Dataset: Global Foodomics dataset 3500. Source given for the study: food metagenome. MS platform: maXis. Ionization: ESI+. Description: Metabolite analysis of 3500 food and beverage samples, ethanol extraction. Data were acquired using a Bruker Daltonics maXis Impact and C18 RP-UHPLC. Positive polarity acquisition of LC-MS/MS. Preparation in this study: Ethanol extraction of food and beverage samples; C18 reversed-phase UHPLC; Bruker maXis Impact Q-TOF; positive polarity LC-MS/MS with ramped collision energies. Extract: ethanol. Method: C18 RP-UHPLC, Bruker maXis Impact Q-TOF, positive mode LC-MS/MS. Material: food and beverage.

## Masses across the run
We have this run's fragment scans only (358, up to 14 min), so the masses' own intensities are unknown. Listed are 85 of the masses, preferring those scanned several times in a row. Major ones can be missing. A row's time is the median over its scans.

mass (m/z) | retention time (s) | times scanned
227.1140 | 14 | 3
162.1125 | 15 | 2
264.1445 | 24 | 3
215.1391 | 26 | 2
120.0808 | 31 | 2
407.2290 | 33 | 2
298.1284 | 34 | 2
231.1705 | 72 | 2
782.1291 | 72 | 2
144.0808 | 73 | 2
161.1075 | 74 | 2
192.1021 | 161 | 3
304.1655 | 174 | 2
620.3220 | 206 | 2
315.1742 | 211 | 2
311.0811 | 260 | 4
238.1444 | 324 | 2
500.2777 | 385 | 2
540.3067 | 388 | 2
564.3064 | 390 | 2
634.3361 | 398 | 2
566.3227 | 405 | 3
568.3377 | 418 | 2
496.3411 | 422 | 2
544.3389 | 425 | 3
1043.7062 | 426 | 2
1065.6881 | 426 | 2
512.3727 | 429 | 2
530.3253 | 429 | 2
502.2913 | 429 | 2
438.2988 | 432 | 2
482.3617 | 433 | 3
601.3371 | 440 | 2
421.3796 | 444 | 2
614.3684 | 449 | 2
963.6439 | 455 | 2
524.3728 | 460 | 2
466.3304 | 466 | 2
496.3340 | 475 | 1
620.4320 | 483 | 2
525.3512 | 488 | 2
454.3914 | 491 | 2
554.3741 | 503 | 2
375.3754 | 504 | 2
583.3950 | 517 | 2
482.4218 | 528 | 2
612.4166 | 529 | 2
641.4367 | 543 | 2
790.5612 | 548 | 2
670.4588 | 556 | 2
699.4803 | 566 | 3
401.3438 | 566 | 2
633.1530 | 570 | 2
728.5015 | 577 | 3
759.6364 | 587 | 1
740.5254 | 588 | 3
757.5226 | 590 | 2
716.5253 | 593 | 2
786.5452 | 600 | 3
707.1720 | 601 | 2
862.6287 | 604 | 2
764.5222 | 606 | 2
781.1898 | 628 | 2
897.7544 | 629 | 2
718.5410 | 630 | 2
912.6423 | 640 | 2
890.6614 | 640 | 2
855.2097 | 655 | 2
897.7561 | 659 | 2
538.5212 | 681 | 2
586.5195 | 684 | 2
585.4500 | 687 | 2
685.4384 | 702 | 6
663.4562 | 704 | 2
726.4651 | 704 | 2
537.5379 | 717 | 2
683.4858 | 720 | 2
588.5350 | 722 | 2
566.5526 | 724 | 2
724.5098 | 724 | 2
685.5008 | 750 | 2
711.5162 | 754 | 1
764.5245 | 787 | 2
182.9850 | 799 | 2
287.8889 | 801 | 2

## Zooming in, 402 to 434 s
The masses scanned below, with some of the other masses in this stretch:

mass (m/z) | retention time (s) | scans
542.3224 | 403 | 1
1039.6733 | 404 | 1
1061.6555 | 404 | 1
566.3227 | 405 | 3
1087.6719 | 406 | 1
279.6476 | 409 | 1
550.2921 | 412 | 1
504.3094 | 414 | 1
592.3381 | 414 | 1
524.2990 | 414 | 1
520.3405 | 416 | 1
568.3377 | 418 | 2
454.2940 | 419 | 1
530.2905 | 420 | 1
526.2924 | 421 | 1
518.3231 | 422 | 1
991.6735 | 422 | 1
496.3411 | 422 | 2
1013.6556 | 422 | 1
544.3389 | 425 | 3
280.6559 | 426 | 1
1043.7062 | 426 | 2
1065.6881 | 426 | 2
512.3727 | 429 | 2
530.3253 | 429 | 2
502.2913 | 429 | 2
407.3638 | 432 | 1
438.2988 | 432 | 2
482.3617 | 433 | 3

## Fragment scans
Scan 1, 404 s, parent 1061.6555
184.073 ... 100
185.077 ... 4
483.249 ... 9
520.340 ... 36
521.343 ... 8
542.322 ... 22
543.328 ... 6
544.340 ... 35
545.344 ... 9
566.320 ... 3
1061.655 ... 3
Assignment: Best ion formula, uncertain: C52H100N2NaO14P2+. Confidence 0.75.

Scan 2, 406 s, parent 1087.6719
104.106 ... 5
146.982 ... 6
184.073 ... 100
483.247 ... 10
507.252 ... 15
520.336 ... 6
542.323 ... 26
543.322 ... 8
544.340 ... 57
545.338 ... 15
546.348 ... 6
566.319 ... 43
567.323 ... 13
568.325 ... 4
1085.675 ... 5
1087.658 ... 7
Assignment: Best ion formula, uncertain: C56H101N2O14P2+. This ion alone may not settle the call. Some main peaks are unassigned, so the spectrum may be mixed.

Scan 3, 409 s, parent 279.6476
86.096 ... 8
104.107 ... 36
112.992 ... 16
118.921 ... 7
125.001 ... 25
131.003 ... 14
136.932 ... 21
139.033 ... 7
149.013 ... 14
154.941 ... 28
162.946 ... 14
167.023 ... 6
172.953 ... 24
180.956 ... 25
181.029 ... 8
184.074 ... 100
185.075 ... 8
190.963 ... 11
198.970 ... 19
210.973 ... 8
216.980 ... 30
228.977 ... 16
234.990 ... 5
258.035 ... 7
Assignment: Reads as inorganic or metal-containing ion. This scan alone may not settle the call. Confidence 0.76.

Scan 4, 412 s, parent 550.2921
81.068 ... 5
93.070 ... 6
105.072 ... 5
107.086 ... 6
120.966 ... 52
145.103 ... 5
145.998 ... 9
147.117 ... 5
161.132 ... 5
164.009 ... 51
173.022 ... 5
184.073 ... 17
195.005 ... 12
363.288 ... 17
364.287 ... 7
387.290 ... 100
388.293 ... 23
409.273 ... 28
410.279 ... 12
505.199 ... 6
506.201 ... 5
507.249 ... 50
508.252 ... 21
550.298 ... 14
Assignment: Ion formula C27H46NNaO7P+; adduct and structure open. Confidence 0.96. Likely class: Glycerophospholipids.
Peaks: 507.249 C25H41NaO7P+ loss of C2H5N | 164.009 C2H8NNaO4P+ | 161.132 C12H17+ | 147.117 C11H15+ | 145.998 C2H6NNaO3P+ | 107.086 C8H11+ | 93.070 C7H9+

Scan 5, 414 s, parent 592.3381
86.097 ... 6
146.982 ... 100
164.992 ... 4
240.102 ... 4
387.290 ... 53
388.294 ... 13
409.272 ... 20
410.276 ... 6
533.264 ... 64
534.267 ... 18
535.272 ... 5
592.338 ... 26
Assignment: Likely the lipid LPC 22:5 (C30H52NO7P, [M+Na]+). Confidence 0.84.
Peaks: 592.338 C30H52NNaO7P+ precursor | 533.264 C27H43NaO7P+ loss of C3H9N | 146.982 C2H5NaO4P+ | 86.097 C5H12N+

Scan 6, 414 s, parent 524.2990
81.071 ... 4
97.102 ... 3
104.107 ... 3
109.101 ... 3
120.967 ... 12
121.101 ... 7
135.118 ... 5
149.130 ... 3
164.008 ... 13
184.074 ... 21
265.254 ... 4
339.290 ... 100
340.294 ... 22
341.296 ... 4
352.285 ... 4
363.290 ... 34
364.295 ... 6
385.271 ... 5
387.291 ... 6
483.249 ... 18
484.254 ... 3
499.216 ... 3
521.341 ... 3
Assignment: Likely formula C24H46NO9P ([M+H]+, ion C24H47NO9P+). Confidence 0.99.
Peaks: 385.271 C18H42O6P+ loss of C6H5NO3 | 363.290 C23H39O3+ | 352.285 C21H38NO3+ loss of C3H9O6P | 339.290 C21H39O3+ loss of C3H8NO6P | 135.118 C10H15+ | 121.101 C9H13+

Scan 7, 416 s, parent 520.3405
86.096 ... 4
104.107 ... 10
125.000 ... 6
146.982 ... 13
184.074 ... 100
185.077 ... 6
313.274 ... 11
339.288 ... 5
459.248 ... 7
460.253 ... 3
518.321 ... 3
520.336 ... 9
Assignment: Tentatively the lipid LPC 18:2 (C26H50NO7P, [M+H]+). Confidence 0.54.
Peaks: 520.336 C26H51NO7P+ precursor | 339.288 C21H39O3+ loss of C5H12NO4P | 313.274 C19H37O3+ | 125.000 C2H6O4P+ | 104.107 C5H14NO+

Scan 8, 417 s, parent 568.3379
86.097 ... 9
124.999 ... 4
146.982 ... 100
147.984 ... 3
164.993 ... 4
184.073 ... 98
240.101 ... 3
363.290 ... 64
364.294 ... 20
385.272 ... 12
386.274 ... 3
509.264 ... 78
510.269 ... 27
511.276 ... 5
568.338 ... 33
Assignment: Best ion formula, uncertain: C28H52NNaO7P+. Confidence 0.74. Likely class: Glycerophospholipids.
Peaks: 509.264 C25H43NaO7P+ loss of C3H9N | 363.290 C23H39O3+ | 164.993 C2H7NaO5P+ | 146.982 C2H5NaO4P+ | 86.097 C5H12N+

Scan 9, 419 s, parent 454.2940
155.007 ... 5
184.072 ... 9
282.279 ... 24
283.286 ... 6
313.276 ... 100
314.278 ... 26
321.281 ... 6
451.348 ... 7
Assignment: Ion formula C21H45NO7P+; adduct and structure open. Confidence 1.00. Likely class: Glycerophospholipids.
Peaks: 313.276 C19H37O3+ loss of C2H8NO4P | 282.279 C18H36NO+ loss of C3H9O6P

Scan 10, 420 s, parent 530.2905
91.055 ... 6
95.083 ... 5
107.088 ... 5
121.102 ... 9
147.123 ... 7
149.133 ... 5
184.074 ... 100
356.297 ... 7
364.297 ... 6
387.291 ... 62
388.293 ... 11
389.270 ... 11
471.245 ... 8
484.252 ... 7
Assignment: Best ion formula, uncertain: C26H45NO8P+. Confidence 0.62.
Peaks: 389.270 C24H37O4+ loss of C2H8NO4P | 387.291 C25H39O3+ loss of CH6NO5P | 356.297 C24H38NO+ loss of C2H7O7P | 149.133 C11H17+ | 121.102 C9H13+ | 91.055 C7H7+

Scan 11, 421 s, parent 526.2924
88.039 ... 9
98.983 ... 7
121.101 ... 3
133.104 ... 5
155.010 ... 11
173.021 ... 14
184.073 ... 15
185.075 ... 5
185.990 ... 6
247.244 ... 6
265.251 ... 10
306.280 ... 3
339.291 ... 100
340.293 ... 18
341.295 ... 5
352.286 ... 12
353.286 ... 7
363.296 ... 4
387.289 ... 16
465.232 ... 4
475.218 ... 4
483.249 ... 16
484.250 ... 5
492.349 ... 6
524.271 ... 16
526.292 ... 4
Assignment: Tentatively the lipid LPE 22:6 (C27H44NO7P, [M+H]+). This scan alone may not settle the call. Confidence 0.52.
Peaks: 526.292 C27H45NO7P+ precursor | 483.249 C25H40O7P+ loss of C2H5N | 387.289 C25H39O3+ loss of C2H6NO4P | 353.286 C25H37O+ loss of C2H8NO6P | 352.286 C21H38NO3+ loss of C6H7O4P | 339.291 C21H39O3+ loss of C6H6NO4P | 247.244 C18H31+ | 173.021 C3H10O6P+ | 88.039 C3H6NO2+

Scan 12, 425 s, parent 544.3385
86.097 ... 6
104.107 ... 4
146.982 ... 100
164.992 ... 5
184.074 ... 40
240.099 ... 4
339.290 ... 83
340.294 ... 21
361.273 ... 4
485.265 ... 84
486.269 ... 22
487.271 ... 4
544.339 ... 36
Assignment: Ion formula C26H52NNaO7P+; adduct and structure open. Confidence 1.00. Likely class: Glycerophospholipids.
Peaks: 544.339 C26H52NNaO7P+ precursor | 485.265 C23H43NaO7P+ loss of C3H9N | 339.290 C21H39O3+ | 164.992 C2H7NaO5P+ | 146.982 C2H5NaO4P+ | 86.097 C5H12N+

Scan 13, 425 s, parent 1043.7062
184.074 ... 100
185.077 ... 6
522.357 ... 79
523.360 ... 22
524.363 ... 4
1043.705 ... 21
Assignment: Ion formula C52H105N2O14P2+; adduct and structure open.

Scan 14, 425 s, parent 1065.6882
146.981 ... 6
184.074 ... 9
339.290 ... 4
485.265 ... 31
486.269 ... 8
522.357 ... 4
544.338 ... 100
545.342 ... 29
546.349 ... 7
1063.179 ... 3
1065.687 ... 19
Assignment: Ion formula C52H104N2NaO14P2+; adduct and structure open. Some main peaks are unassigned, so the spectrum may be mixed.

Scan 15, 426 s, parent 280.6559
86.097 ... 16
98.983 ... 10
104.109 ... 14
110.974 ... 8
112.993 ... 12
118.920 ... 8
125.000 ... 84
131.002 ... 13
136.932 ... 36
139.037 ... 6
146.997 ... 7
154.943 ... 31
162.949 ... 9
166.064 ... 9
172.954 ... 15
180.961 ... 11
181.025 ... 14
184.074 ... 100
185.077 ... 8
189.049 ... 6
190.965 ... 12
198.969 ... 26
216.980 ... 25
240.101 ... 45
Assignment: Reads as inorganic or metal-containing ion. This scan alone may not settle the call. Confidence 0.75.

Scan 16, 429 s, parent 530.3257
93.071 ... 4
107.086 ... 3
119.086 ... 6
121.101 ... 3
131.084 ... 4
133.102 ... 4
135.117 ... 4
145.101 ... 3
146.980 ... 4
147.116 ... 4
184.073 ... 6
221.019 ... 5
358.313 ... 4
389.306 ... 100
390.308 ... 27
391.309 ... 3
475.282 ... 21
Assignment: Ion formula C27H49NO7P+; adduct and structure open. Confidence 1.00.
Peaks: 475.282 C24H44O7P+ loss of C3H5N | 389.306 C25H41O3+ loss of C2H8NO4P | 358.313 C24H40NO+ loss of C3H9O6P | 133.102 C10H13+ | 119.086 C9H11+ | 93.071 C7H9+

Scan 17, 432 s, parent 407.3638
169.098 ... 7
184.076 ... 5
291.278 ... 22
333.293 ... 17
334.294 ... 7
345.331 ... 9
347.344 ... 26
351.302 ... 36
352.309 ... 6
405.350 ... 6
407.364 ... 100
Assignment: Likely formula C25H46N2O2 ([M+H]+, ion C25H47N2O2+). Confidence 0.70.
Peaks: 407.364 C25H47N2O2+ precursor | 351.302 C21H39N2O2+ loss of C4H8 | 347.344 C23H43N2+ loss of C2H4O2 | 333.293 C21H37N2O+ loss of C4H10O | 291.278 C19H35N2+ loss of C6H12O2 | 169.098 C8H13N2O2+

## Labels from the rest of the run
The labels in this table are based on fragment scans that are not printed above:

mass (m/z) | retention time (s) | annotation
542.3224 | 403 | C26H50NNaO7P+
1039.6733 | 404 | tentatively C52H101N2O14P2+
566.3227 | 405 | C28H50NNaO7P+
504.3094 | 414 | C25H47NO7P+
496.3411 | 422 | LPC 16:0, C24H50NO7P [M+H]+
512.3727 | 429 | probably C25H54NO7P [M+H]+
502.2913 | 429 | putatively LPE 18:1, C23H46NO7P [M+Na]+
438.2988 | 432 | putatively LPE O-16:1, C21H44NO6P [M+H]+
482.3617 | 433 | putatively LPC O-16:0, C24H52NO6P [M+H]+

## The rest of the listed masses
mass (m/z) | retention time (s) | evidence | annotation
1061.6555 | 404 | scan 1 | tentatively C52H100N2NaO14P2+
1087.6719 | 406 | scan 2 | tentatively C56H101N2O14P2+ (the spectrum may be mixed)
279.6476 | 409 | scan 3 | probably an inorganic or metal-containing ion
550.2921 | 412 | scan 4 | C27H46NNaO7P+
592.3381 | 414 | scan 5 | likely LPC 22:5, C30H52NO7P [M+Na]+
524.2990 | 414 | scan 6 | probably C24H46NO9P [M+H]+
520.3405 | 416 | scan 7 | tentatively LPC 18:2, C26H50NO7P [M+H]+
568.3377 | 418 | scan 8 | tentatively C28H52NNaO7P+
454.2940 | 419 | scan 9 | C21H45NO7P+
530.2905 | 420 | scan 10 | tentatively C26H45NO8P+
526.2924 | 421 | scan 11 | tentatively LPE 22:6, C27H44NO7P [M+H]+
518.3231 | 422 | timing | probably [M+Na]+ of the molecule that gives 496.3411 (LPC 16:0)
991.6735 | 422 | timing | probably [2M+H]+ of the molecule that gives 496.3411 (LPC 16:0)
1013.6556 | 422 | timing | probably [2M+Na]+ of the molecule that gives 496.3411 (LPC 16:0)
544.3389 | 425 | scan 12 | C26H52NNaO7P+
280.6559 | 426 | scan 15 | probably an inorganic or metal-containing ion
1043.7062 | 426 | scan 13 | probably C52H105N2O14P2+
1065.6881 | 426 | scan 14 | probably C52H104N2NaO14P2+ (the spectrum may be mixed)
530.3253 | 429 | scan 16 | C27H49NO7P+
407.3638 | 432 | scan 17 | probably C25H46N2O2 [M+H]+

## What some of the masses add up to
- At 422 s, 4 masses probably come from one molecule, LPC 16:0 (C24H50NO7P): 496.3411 [M+H]+, 518.3231 [M+Na]+, 991.6735 [2M+H]+ and 1013.6556 [2M+Na]+.